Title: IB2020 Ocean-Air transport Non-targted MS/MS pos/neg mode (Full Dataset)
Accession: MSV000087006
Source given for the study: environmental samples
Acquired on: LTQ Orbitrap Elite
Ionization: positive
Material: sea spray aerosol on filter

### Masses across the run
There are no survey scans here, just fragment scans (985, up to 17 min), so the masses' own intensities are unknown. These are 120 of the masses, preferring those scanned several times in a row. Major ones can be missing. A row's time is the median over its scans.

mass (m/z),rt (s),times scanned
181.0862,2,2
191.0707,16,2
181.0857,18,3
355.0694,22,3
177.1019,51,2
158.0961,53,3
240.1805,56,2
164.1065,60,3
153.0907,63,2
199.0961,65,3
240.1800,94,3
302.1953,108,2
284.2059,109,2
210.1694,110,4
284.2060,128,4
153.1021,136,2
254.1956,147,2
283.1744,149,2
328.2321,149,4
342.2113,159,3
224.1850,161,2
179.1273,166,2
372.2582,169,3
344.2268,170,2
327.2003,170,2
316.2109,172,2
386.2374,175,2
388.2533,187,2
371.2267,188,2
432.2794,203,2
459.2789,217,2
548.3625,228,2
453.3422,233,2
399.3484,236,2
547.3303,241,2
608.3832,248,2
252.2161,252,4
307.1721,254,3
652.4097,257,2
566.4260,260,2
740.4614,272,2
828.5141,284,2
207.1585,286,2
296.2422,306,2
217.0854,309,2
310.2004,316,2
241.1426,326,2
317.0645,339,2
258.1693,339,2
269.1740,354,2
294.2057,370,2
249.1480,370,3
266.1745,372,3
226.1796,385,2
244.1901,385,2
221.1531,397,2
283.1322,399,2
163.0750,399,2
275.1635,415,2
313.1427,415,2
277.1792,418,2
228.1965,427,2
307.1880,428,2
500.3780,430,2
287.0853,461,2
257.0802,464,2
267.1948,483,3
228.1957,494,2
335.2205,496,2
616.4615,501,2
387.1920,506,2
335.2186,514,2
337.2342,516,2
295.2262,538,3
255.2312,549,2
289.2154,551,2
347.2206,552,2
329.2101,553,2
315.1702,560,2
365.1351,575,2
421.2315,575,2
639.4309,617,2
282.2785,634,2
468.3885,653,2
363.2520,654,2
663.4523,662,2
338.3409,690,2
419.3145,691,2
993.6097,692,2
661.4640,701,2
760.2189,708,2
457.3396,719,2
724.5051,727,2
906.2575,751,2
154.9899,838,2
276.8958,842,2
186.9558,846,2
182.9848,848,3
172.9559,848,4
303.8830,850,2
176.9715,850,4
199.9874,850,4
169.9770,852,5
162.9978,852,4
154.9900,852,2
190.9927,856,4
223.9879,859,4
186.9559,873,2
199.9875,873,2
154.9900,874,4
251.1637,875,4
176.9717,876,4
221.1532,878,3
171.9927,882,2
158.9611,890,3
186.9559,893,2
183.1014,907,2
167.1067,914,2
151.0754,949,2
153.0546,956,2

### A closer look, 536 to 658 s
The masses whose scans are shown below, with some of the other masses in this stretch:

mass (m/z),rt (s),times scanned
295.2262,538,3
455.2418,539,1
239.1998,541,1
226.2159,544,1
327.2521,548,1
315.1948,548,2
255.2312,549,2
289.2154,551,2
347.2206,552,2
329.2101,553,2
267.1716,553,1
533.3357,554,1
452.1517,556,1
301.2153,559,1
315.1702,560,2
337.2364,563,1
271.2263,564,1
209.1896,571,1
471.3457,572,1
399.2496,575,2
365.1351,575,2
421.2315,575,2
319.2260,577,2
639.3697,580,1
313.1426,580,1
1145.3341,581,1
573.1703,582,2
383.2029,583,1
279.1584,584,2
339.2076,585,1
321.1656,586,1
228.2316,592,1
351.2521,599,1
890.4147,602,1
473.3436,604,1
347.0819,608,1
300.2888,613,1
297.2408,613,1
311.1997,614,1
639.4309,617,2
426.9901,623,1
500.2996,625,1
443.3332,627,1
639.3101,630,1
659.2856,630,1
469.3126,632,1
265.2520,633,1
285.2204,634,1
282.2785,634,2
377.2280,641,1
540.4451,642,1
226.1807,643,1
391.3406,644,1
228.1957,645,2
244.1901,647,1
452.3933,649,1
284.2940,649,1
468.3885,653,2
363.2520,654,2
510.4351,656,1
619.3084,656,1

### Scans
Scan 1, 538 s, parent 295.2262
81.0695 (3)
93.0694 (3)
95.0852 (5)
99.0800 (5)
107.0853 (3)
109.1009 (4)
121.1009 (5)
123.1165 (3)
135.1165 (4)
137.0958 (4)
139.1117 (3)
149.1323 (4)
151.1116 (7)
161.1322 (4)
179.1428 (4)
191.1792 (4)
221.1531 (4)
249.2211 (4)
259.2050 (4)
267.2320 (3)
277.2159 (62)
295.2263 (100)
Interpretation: C18H31O3+; most likely C18H30O3 as [M+H]+. No structure assigned. Confidence 0.96.
Peak formulas, by exact mass:
- m/z 295.2263 C18H31O3+ precursor
- m/z 277.2159 C18H29O2+
- m/z 267.2320 C17H31O2+
- m/z 259.2050 C18H27O+
- m/z 249.2211 C17H29O+
- m/z 221.1531 C14H21O2+
- m/z 191.1792 C14H23+
- m/z 179.1428 C12H19O+
- m/z 161.1322 C12H17+
- m/z 151.1116 C10H15O+
- m/z 149.1323 C11H17+
- m/z 139.1117 C9H15O+
- m/z 137.0958 C9H13O+
- m/z 135.1165 C10H15+
- m/z 123.1165 C9H15+
- m/z 121.1009 C9H13+
- m/z 109.1009 C8H13+
- m/z 107.0853 C8H11+
- m/z 99.0800 C6H11O+
- m/z 95.0852 C7H11+
- m/z 93.0694 C7H9+
- m/z 81.0695 C6H9+

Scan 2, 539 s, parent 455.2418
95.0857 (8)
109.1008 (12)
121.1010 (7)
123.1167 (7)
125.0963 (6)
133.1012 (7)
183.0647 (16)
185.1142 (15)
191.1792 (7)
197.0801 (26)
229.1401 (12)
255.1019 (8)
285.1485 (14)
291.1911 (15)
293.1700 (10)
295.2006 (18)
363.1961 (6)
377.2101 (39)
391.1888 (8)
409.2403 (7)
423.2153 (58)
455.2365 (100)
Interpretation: Neutral losses: CH4O to 423.2153. Fragments with one fitting formula: 133.1012 C10H13+, 123.1167 C9H15+, 121.1010 C9H13+, 109.1008 C8H13+, 95.0857 C7H11+. No formula scored well. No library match.

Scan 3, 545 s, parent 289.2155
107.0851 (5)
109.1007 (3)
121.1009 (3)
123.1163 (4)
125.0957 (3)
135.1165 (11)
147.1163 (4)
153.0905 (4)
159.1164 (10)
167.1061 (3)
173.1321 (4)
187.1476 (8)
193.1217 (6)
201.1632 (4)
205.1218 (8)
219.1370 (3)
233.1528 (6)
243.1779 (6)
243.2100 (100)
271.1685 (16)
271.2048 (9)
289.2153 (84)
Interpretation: Composition C19H29O2+; not identified further. Confidence 1.00.
Peak formulas, by exact mass:
- m/z 289.2153 C19H29O2+ precursor
- m/z 271.2048 C19H27O+
- m/z 243.2100 C18H27+
- m/z 233.1528 C15H21O2+
- m/z 205.1218 C13H17O2+
- m/z 193.1217 C12H17O2+
- m/z 187.1476 C14H19+
- m/z 159.1164 C12H15+
- m/z 153.0905 C9H13O2+
- m/z 147.1163 C11H15+
- m/z 135.1165 C10H15+
- m/z 107.0851 C8H11+

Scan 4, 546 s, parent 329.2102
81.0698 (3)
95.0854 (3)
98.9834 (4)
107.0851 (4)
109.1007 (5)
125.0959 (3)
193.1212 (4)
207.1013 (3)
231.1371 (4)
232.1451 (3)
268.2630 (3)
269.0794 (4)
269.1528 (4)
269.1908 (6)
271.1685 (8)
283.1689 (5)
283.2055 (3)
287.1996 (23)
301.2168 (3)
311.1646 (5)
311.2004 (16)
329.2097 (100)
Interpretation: Composition C21H29O3+; not identified further. Confidence 0.99.
Peak formulas, by exact mass:
- m/z 329.2097 C21H29O3+ precursor
- m/z 311.2004 C21H27O2+
- m/z 287.1996 C19H27O2+
- m/z 283.2055 C20H27O+
- m/z 283.1689 C19H23O2+
- m/z 271.1685 C18H23O2+
- m/z 269.1528 C18H21O2+
- m/z 232.1451 C15H20O2+•
- m/z 231.1371 C15H19O2+
- m/z 207.1013 C12H15O3+
- m/z 193.1212 C12H17O2+
- m/z 125.0959 C8H13O+
- m/z 109.1007 C8H13+
- m/z 107.0851 C8H11+
- m/z 95.0854 C7H11+
- m/z 81.0698 C6H9+

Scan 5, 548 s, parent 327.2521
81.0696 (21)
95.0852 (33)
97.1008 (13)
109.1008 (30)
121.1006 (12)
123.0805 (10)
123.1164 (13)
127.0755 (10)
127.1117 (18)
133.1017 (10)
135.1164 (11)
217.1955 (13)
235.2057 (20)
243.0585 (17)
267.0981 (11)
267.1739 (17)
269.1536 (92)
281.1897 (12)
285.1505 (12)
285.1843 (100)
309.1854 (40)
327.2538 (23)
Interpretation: Ion formula probably C19H35O4+.

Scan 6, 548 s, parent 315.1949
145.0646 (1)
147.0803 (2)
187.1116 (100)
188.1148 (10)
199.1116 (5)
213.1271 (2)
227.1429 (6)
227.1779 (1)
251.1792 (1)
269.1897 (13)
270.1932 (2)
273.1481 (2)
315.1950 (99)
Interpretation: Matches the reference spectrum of 1,4a-dimethyl-9-oxo-7-propan-2-yl-3,4,10,10a-tetrahydro-2H-phenanthrene-1-carboxylic acid. Formula C20H26O3, ion [M+H]+, structure CC(C)c1ccc2c(c1)C(=O)CC1C(C)(C(=O)O)CCCC21C.
Peak formulas, by exact mass:
- m/z 315.1950 C20H27O3+ precursor
- m/z 273.1481 C17H21O3+
- m/z 269.1897 C19H25O+
- m/z 251.1792 C19H23+
- m/z 227.1779 C17H23+
- m/z 227.1429 C16H19O+
- m/z 213.1271 C15H17O+
- m/z 199.1116 C14H15O+
- m/z 187.1116 C13H15O+
- m/z 147.0803 C10H11O+
- m/z 145.0646 C10H9O+

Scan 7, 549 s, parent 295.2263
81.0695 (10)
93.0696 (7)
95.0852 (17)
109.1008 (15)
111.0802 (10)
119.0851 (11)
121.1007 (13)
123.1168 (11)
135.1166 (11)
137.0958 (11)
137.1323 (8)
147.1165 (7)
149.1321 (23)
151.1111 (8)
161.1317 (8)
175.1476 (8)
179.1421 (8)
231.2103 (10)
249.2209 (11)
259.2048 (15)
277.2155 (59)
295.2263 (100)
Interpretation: Composition C18H31O3+; not identified further. Confidence 1.00.
Peak formulas, by exact mass:
- m/z 295.2263 C18H31O3+ precursor
- m/z 277.2155 C18H29O2+
- m/z 259.2048 C18H27O+
- m/z 249.2209 C17H29O+
- m/z 231.2103 C17H27+
- m/z 179.1421 C12H19O+
- m/z 175.1476 C13H19+
- m/z 161.1317 C12H17+
- m/z 151.1111 C10H15O+
- m/z 149.1321 C11H17+
- m/z 147.1165 C11H15+
- m/z 137.1323 C10H17+
- m/z 137.0958 C9H13O+
- m/z 135.1166 C10H15+
- m/z 123.1168 C9H15+
- m/z 121.1007 C9H13+
- m/z 119.0851 C9H11+
- m/z 111.0802 C7H11O+
- m/z 109.1008 C8H13+
- m/z 95.0852 C7H11+
- m/z 93.0696 C7H9+
- m/z 81.0695 C6H9+

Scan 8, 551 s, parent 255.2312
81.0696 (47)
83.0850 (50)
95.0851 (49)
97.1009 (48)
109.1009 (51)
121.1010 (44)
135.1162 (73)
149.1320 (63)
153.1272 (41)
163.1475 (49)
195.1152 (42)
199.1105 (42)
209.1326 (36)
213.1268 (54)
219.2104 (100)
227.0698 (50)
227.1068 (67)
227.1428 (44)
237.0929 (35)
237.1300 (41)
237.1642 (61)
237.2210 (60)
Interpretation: Composition C16H31O2+; not identified further. Confidence 1.00.
Peak formulas, by exact mass:
- m/z 237.2210 C16H29O+
- m/z 219.2104 C16H27+
- m/z 153.1272 C10H17O+
- m/z 135.1162 C10H15+
- m/z 121.1010 C9H13+
- m/z 109.1009 C8H13+
- m/z 97.1009 C7H13+
- m/z 95.0851 C7H11+
- m/z 83.0850 C6H11+
- m/z 81.0696 C6H9+

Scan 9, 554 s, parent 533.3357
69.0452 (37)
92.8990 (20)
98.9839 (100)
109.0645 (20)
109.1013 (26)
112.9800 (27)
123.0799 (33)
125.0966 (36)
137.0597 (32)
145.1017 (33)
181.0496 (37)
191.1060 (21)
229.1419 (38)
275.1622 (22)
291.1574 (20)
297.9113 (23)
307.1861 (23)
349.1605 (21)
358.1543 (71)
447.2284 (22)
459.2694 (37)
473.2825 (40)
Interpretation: Composition C24H55O8P2+; not identified further. This scan alone may not settle the call.

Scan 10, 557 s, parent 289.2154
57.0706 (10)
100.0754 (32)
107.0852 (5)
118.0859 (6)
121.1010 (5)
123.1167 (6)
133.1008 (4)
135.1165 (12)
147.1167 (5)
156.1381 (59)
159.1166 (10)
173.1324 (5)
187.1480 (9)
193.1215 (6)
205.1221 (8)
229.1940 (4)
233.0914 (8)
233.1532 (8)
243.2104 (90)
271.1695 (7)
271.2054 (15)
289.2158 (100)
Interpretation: Composition C19H29O2+; not identified further. Confidence 1.00.
Peak formulas, by exact mass:
- m/z 289.2158 C19H29O2+ precursor
- m/z 271.2054 C19H27O+
- m/z 243.2104 C18H27+
- m/z 233.1532 C15H21O2+
- m/z 229.1940 C17H25+
- m/z 205.1221 C13H17O2+
- m/z 193.1215 C12H17O2+
- m/z 187.1480 C14H19+
- m/z 173.1324 C13H17+
- m/z 159.1166 C12H15+
- m/z 147.1167 C11H15+
- m/z 135.1165 C10H15+
- m/z 133.1008 C10H13+
- m/z 123.1167 C9H15+
- m/z 121.1010 C9H13+
- m/z 107.0852 C8H11+
- m/z 57.0706 C4H9+

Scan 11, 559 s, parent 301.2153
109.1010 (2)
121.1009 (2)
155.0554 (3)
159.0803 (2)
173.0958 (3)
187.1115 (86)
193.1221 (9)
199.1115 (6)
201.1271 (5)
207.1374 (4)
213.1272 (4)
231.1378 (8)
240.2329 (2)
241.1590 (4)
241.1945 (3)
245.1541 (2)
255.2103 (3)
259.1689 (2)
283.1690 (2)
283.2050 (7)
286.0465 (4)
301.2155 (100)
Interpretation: Composition C20H29O2+; not identified further. Confidence 1.00.
Peak formulas, by exact mass:
- m/z 301.2155 C20H29O2+ precursor
- m/z 283.2050 C20H27O+
- m/z 241.1590 C17H21O+
- m/z 231.1378 C15H19O2+
- m/z 213.1272 C15H17O+
- m/z 207.1374 C13H19O2+
- m/z 201.1271 C14H17O+
- m/z 199.1115 C14H15O+
- m/z 193.1221 C12H17O2+
- m/z 187.1115 C13H15O+

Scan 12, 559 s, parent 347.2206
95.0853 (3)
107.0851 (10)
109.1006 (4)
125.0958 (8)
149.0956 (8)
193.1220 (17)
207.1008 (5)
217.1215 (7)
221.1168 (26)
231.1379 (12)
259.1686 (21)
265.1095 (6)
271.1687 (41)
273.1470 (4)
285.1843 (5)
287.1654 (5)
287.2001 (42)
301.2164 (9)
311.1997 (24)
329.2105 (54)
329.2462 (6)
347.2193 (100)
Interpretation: Composition C21H31O4+; not identified further. Confidence 1.00.
Peak formulas, by exact mass:
- m/z 347.2193 C21H31O4+ precursor
- m/z 329.2105 C21H29O3+
- m/z 311.1997 C21H27O2+
- m/z 287.2001 C19H27O2+
- m/z 285.1843 C19H25O2+
- m/z 273.1470 C17H21O3+
- m/z 271.1687 C18H23O2+
- m/z 259.1686 C17H23O2+
- m/z 231.1379 C15H19O2+
- m/z 221.1168 C13H17O3+
- m/z 217.1215 C14H17O2+
- m/z 207.1008 C12H15O3+
- m/z 193.1220 C12H17O2+
- m/z 149.0956 C10H13O+
- m/z 125.0958 C8H13O+
- m/z 109.1006 C8H13+
- m/z 107.0851 C8H11+
- m/z 95.0853 C7H11+

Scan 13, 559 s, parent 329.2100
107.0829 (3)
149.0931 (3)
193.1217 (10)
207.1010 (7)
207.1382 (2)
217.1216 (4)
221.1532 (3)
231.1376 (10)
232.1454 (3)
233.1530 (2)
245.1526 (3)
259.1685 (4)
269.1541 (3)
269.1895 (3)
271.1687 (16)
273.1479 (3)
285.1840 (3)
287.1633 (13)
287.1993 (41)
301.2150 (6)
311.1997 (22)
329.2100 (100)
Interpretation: Composition C21H29O3+; not identified further. Confidence 0.99.
Peak formulas, by exact mass:
- m/z 329.2100 C21H29O3+ precursor
- m/z 311.1997 C21H27O2+
- m/z 301.2150 C20H29O2+
- m/z 287.1993 C19H27O2+
- m/z 287.1633 C18H23O3+
- m/z 285.1840 C19H25O2+
- m/z 273.1479 C17H21O3+
- m/z 271.1687 C18H23O2+
- m/z 269.1895 C19H25O+
- m/z 259.1685 C17H23O2+
- m/z 245.1526 C16H21O2+
- m/z 233.1530 C15H21O2+
- m/z 231.1376 C15H19O2+
- m/z 221.1532 C14H21O2+
- m/z 217.1216 C14H17O2+
- m/z 207.1382 C13H19O2+
- m/z 207.1010 C12H15O3+
- m/z 193.1217 C12H17O2+

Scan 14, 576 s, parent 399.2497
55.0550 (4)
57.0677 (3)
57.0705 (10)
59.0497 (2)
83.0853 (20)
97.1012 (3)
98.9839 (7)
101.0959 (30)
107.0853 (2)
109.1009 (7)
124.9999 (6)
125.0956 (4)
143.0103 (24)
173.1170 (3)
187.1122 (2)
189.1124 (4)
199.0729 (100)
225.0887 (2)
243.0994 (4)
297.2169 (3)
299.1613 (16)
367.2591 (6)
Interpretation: [M+H]+ of C18H39O7P. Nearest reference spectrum Tri(butoxyethyl)phosphate, CCCCOCCOP(=O)(OCCOCCCC)OCCOCCCC; the fit is partial, so an isomer is as likely.
Peak formulas, by exact mass:
- m/z 299.1613 C12H28O6P+
- m/z 243.0994 C8H20O6P+
- m/z 225.0887 C8H18O5P+
- m/z 199.0729 C6H16O5P+
- m/z 143.0103 C2H8O5P+
- m/z 124.9999 C2H6O4P+
- m/z 101.0959 C6H13O+
- m/z 98.9839 H4O4P+
- m/z 83.0853 C6H11+
- m/z 59.0497 C3H7O+
- m/z 57.0705 C4H9+

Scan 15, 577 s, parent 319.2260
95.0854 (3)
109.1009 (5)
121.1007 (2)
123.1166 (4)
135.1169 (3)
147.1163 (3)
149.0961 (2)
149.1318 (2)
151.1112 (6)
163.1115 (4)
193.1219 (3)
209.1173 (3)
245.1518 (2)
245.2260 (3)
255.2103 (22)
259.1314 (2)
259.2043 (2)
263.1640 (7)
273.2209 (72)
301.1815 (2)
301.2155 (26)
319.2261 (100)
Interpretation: C20H31O3+; most likely C20H30O3 as [M+H]+. No structure assigned. Confidence 0.77.
Possible structures (probability):
- Isosteviol, CC12CCC3C(CCC4C(C)(C(=O)O)CCCC34C)(CC1=O)C2 as [M+H]+: 0.12
- Steviol, C=C1CC23CCC4C(C)(C(=O)O)CCCC4(C)C2CCC1(O)C3 as [M+H]+: 0.09
- C=C1CCC2C(C)(C(=O)O)CCCC2(C)C1CCC(=CCO)CO as [M+H-H2O]+: 0.07
- CC(C)C1=CC2(O)CCC3C(C)(C)CCCC34C(=O)OC24CC1 as [M+H]+: 0.05
- other: 0.67
Peak formulas, by exact mass:
- m/z 319.2261 C20H31O3+ precursor
- m/z 301.2155 C20H29O2+
- m/z 273.2209 C19H29O+
- m/z 263.1640 C16H23O3+
- m/z 255.2103 C19H27+
- m/z 193.1219 C12H17O2+
- m/z 163.1115 C11H15O+
- m/z 151.1112 C10H15O+
- m/z 123.1166 C9H15+
- m/z 109.1009 C8H13+

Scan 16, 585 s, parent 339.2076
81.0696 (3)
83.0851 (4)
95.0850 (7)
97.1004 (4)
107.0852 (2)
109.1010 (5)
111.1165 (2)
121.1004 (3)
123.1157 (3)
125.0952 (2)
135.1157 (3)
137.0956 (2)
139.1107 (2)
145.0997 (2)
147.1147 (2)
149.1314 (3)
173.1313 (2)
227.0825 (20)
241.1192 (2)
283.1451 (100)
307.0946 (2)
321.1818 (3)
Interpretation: Neutral losses: C4H8 to 283.1451. Fragments with one fitting formula: 109.1010 C8H13+, 95.0850 C7H11+. Tentative formulas, best first: C20H32ClO2+, score 0.44. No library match.

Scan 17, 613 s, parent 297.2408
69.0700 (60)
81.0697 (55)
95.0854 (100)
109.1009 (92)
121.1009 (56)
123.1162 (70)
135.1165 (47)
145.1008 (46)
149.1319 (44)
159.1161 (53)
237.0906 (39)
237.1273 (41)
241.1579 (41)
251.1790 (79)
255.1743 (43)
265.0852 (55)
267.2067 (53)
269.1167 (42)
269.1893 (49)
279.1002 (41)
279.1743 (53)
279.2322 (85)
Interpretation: Ion formula probably C18H33O3+. Another ion of the same compound would help confirm this. Confidence 0.58.
Peak formulas, by exact mass:
- m/z 159.1161 C12H15+
- m/z 149.1319 C11H17+
- m/z 145.1008 C11H13+
- m/z 135.1165 C10H15+
- m/z 123.1162 C9H15+
- m/z 121.1009 C9H13+
- m/z 109.1009 C8H13+
- m/z 95.0854 C7H11+
- m/z 81.0697 C6H9+
- m/z 69.0700 C5H9+

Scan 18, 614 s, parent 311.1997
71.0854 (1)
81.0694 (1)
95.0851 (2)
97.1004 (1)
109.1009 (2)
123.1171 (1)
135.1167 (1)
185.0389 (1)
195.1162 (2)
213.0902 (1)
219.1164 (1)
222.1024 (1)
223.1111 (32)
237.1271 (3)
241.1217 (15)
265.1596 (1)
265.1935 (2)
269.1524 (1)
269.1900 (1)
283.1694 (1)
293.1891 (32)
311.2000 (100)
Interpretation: Likely Cannabinol, CCCCCc1cc(O)c2c(c1)OC(C)(C)c1ccc(C)cc1-2 (C21H26O2, [M+H]+). Confidence 0.71. Class: Benzopyrans.
Possible structures for C21H26O2 [M+H]+ (probability):
- Cannabinol, CCCCCc1cc(O)c2c(c1)OC(C)(C)c1ccc(C)cc1-2: 0.71
- Cannabinodiol, C=C(C)c1ccc(C)cc1-c1c(O)cc(CCCCC)cc1O: 0.05
- 6,6,10-trimethyl-3-pentylbenzo[c]chromen-1-ol, CCCCCc1cc(O)c2c(c1)OC(C)(C)c1cccc(C)c1-2: 0.04
- other: 0.20
Peak formulas, by exact mass:
- m/z 311.2000 C21H27O2+ precursor
- m/z 293.1891 C21H25O+
- m/z 283.1694 C19H23O2+
- m/z 269.1900 C19H25O+
- m/z 265.1935 C20H25+
- m/z 241.1217 C16H17O2+
- m/z 237.1271 C17H17O+
- m/z 223.1111 C16H15O+
- m/z 213.0902 C14H13O2+
- m/z 195.1162 C15H15+
- m/z 109.1009 C8H13+
- m/z 95.0851 C7H11+

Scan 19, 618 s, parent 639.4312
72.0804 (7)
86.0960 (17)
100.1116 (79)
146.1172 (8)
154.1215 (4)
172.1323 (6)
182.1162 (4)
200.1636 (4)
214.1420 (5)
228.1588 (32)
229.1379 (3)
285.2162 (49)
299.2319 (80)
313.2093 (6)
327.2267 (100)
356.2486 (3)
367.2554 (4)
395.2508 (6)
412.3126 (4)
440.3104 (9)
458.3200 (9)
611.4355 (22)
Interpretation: C33H59N4O8+; most likely C33H58N4O8 as [M+H]+. No structure assigned. Confidence 0.98. Class: Peptidomimetics.
Peak formulas, by exact mass:
- m/z 611.4355 C32H59N4O7+
- m/z 458.3200 C23H44N3O6+
- m/z 440.3104 C23H42N3O5+
- m/z 327.2267 C17H31N2O4+
- m/z 299.2319 C16H31N2O3+
- m/z 285.2162 C15H29N2O3+
- m/z 228.1588 C12H22NO3+
- m/z 200.1636 C11H22NO2+
- m/z 172.1323 C9H18NO2+
- m/z 146.1172 C7H16NO2+
- m/z 100.1116 C6H14N+
- m/z 86.0960 C5H12N+
- m/z 72.0804 C4H10N+

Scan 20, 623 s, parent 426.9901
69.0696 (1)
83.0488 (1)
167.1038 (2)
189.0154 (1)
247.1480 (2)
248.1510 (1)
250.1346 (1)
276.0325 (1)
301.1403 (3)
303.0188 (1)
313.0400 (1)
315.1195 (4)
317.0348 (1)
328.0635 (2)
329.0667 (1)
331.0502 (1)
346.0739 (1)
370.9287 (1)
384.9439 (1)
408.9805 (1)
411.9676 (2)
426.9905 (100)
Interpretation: Neutral losses: H2O to 408.9805, C3H6 to 384.9439, C4H8 to 370.9287. Fragments with one fitting formula: 83.0488 C5H7O+, 69.0696 C5H9+. No formula scored well. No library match.

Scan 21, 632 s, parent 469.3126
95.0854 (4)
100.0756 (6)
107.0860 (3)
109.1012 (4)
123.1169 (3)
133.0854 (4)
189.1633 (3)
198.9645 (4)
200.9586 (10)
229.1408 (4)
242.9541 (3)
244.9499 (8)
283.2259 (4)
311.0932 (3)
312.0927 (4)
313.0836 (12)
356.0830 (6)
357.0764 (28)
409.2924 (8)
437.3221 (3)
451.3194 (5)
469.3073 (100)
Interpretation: Neutral losses: C2H4O2 to 409.2924. Fragments with one fitting formula: 133.0854 C6H13O3+, 123.1169 C9H15+, 109.1012 C8H13+, 100.0756 C5H10NO+, 95.0854 C7H11+. No formula scored well. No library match.

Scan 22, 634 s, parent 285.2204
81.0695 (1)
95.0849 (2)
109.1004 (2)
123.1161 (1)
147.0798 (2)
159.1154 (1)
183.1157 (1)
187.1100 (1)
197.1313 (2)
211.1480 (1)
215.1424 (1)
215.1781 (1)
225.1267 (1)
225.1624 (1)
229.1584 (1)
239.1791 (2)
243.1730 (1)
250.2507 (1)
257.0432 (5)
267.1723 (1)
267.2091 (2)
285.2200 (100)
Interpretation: Composition C20H29O+; not identified further. Confidence 1.00.
Peak formulas, by exact mass:
- m/z 285.2200 C20H29O+ precursor
- m/z 267.2091 C20H27+
- m/z 243.1730 C17H23O+
- m/z 239.1791 C18H23+
- m/z 229.1584 C16H21O+
- m/z 225.1624 C17H21+
- m/z 215.1781 C16H23+
- m/z 215.1424 C15H19O+
- m/z 211.1480 C16H19+
- m/z 197.1313 C15H17+
- m/z 183.1157 C14H15+
- m/z 159.1154 C12H15+
- m/z 147.0798 C10H11O+
- m/z 123.1161 C9H15+
- m/z 109.1004 C8H13+
- m/z 95.0849 C7H11+
- m/z 81.0695 C6H9+

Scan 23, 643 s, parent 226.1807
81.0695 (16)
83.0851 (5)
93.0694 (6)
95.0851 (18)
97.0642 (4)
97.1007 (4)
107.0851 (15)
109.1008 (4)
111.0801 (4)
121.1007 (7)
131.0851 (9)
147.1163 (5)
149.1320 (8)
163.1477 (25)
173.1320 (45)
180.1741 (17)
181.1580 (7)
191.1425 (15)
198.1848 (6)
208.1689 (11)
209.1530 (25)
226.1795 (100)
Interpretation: Neutral losses: CO to 198.1848, H2O + NH3 to 191.1425. Fragments with one fitting formula: 163.1477 C12H19+, 149.1320 C11H17+, 121.1007 C9H13+, 111.0801 C7H11O+, 109.1008 C8H13+, 107.0851 C8H11+, 97.1007 C7H13+, 97.0642 C6H9O+, 95.0851 C7H11+, 93.0694 C7H9+, 83.0851 C6H11+, 81.0695 C6H9+. No formula scored well. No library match.

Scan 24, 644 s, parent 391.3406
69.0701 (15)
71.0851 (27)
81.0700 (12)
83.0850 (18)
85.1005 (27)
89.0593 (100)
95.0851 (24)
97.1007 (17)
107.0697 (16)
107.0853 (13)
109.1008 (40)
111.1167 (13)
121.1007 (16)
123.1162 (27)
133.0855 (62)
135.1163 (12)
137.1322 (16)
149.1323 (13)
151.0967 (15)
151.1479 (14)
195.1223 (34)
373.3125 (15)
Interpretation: C22H47O5+; most likely C22H46O5 as [M+H]+. No structure assigned. Confidence 0.93.
Possible structures for C22H46O5 [M+H]+ (probability):
- 2-[2-[2-(2-tetradecoxyethoxy)ethoxy]ethoxy]ethanol, CCCCCCCCCCCCCCOCCOCCOCCOCCO: 0.27
- other: 0.73
Peak formulas, by exact mass:
- m/z 195.1223 C8H19O5+
- m/z 151.1479 C11H19+
- m/z 151.0967 C6H15O4+
- m/z 149.1323 C11H17+
- m/z 137.1322 C10H17+
- m/z 135.1163 C10H15+
- m/z 123.1162 C9H15+
- m/z 121.1007 C9H13+
- m/z 111.1167 C8H15+
- m/z 109.1008 C8H13+
- m/z 107.0853 C8H11+
- m/z 107.0697 C4H11O3+
- m/z 97.1007 C7H13+
- m/z 95.0851 C7H11+
- m/z 85.1005 C6H13+
- m/z 83.0850 C6H11+
- m/z 81.0700 C6H9+
- m/z 71.0851 C5H11+
- m/z 69.0701 C5H9+

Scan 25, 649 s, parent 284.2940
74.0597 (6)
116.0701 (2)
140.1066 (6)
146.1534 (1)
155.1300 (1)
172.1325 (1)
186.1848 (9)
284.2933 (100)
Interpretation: C18H38NO+; most likely C18H37NO as [M+H]+. No structure assigned. Confidence 0.96.
Possible structures for C18H37NO [M+H]+ (probability):
- N-heptylundecanamide, CCCCCCCCCCC(=O)NCCCCCCC: 0.21
- Dodecanamide, N-hexyl-, CCCCCCCCCCCC(=O)NCCCCCC: 0.05
- other: 0.74
Peak formulas, by exact mass:
- m/z 284.2933 C18H38NO+ precursor
- m/z 186.1848 C11H24NO+
- m/z 146.1534 C8H20NO+
- m/z 74.0597 C3H8NO+

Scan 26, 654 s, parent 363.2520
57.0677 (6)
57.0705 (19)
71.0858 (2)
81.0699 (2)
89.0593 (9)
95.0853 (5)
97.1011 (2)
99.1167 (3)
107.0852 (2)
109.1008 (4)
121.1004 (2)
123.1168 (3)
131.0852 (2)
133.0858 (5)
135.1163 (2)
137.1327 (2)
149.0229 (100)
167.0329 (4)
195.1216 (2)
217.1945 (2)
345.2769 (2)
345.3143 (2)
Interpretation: C22H35O4+; most likely C22H34O4 as [M+H]+. No structure assigned. Confidence 0.96. Class: Benzene and substituted derivatives.
Possible structures for C22H34O4 [M+H]+ (probability):
- Diisoheptyl phthalate, CC(C)CCCCOC(=O)c1ccccc1C(=O)OCCCCC(C)C: 0.20
- Diheptyl phthalate, CCCCCCCOC(=O)c1ccccc1C(=O)OCCCCCCC: 0.20
- bis(2,4-dimethylpentan-3-yl) benzene-1,2-dicarboxylate, CC(C)C(OC(=O)c1ccccc1C(=O)OC(C(C)C)C(C)C)C(C)C: 0.05
- other: 0.55
Peak formulas, by exact mass:
- m/z 167.0329 C8H7O4+
- m/z 149.0229 C8H5O3+
- m/z 109.1008 C8H13+
- m/z 95.0853 C7H11+
- m/z 57.0705 C4H9+

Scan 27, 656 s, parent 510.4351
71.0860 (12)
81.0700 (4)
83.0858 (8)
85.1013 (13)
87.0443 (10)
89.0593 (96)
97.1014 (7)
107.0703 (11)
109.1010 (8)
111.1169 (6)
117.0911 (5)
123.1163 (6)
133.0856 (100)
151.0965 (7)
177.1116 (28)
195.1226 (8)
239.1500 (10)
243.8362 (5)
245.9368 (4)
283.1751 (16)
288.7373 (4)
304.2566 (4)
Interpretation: C27H60NO7+; most likely C27H56O7 as [M+NH4]+. No structure assigned. Confidence 0.95. Class: Organooxygen compounds.
Possible structures for C27H56O7 [M+NH4]+ (probability):
- CCCCCCCCCCCCCCCOCCOCCOCCOCCOCCOCCO: 0.50
- other: 0.50
Peak formulas, by exact mass:
- m/z 283.1751 C12H27O7+
- m/z 195.1226 C8H19O5+
- m/z 151.0965 C6H15O4+
- m/z 123.1163 C9H15+
- m/z 117.0911 C6H13O2+
- m/z 111.1169 C8H15+
- m/z 109.1010 C8H13+
- m/z 107.0703 C4H11O3+
- m/z 97.1014 C7H13+
- m/z 87.0443 C4H7O2+
- m/z 85.1013 C6H13+
- m/z 83.0858 C6H11+
- m/z 81.0700 C6H9+
- m/z 71.0860 C5H11+

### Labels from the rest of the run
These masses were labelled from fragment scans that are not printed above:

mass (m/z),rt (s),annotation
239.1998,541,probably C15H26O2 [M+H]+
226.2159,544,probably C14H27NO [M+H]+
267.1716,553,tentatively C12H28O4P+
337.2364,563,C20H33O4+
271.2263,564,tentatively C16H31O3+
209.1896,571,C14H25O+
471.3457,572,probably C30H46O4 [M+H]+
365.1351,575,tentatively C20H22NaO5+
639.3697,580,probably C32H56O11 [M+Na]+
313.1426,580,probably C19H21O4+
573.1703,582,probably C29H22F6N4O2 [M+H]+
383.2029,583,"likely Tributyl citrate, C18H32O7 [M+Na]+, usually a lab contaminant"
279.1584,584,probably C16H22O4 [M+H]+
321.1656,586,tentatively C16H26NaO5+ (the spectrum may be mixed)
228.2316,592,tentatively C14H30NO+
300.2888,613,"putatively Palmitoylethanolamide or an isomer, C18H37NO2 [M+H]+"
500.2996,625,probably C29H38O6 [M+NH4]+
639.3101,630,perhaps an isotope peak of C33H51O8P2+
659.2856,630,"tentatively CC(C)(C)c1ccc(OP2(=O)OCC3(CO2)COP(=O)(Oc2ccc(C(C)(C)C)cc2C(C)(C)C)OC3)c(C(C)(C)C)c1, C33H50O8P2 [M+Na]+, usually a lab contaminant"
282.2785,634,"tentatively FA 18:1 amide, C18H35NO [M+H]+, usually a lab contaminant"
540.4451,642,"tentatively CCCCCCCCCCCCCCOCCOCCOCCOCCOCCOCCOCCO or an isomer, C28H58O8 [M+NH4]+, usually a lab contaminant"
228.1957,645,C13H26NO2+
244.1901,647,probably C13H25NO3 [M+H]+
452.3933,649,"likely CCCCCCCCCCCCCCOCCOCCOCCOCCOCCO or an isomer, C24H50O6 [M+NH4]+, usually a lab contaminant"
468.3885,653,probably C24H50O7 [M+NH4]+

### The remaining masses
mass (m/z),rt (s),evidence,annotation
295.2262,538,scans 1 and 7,probably C18H30O3 [M+H]+
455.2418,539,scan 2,not assigned
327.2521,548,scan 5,tentatively C19H35O4+
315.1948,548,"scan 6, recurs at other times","putatively 1,4a-dimethyl-9-oxo-7-propan-2-yl-3,4,10,10a-tetrahydro-2H-phenanthrene-1-carboxylic acid, C20H26O3 [M+H]+ (perhaps background, or a peak's tail)"
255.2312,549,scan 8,C16H31O2+
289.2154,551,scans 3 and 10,C19H29O2+
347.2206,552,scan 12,C21H31O4+
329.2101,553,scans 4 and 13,C21H29O3+
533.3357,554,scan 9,probably C24H55O8P2+
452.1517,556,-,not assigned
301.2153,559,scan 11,C20H29O2+
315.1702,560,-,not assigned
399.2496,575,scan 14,"tentatively Tri(butoxyethyl)phosphate or an isomer, C18H39O7P [M+H]+, usually a lab contaminant"
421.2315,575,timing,"probably [M+Na]+ of the molecule that gives 399.2496 (tentatively Tri(butoxyethyl)phosphate or an isomer), usually a lab contaminant"
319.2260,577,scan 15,probably C20H30O3 [M+H]+
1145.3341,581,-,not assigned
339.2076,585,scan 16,not assigned
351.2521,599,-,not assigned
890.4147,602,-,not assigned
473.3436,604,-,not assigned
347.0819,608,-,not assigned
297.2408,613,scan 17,tentatively C18H33O3+
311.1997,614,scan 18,"likely Cannabinol, C21H26O2 [M+H]+"
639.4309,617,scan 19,probably C33H58N4O8 [M+H]+
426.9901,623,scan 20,not assigned
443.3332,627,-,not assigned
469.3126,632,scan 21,not assigned
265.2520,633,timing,"probably [M+H-NH3]+ of the molecule that gives 282.2785 (tentatively FA 18:1 amide), usually a lab contaminant"
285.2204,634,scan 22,C20H29O+
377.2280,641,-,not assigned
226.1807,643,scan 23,not assigned
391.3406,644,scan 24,probably C22H46O5 [M+H]+
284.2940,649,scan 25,probably C18H37NO [M+H]+
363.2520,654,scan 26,probably C22H34O4 [M+H]+
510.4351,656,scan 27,probably C27H56O7 [M+NH4]+
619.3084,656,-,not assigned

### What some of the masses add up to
- At 575 s, 2 masses probably come from one molecule, tentatively Tri(butoxyethyl)phosphate or an isomer (C18H39O7P), usually a lab contaminant: 399.2496 [M+H]+ and 421.2315 [M+Na]+.
- At 634 s, 2 masses probably come from one molecule, tentatively FA 18:1 amide (C18H35NO), usually a lab contaminant: 282.2785 [M+H]+ and 265.2520 [M+H-NH3]+.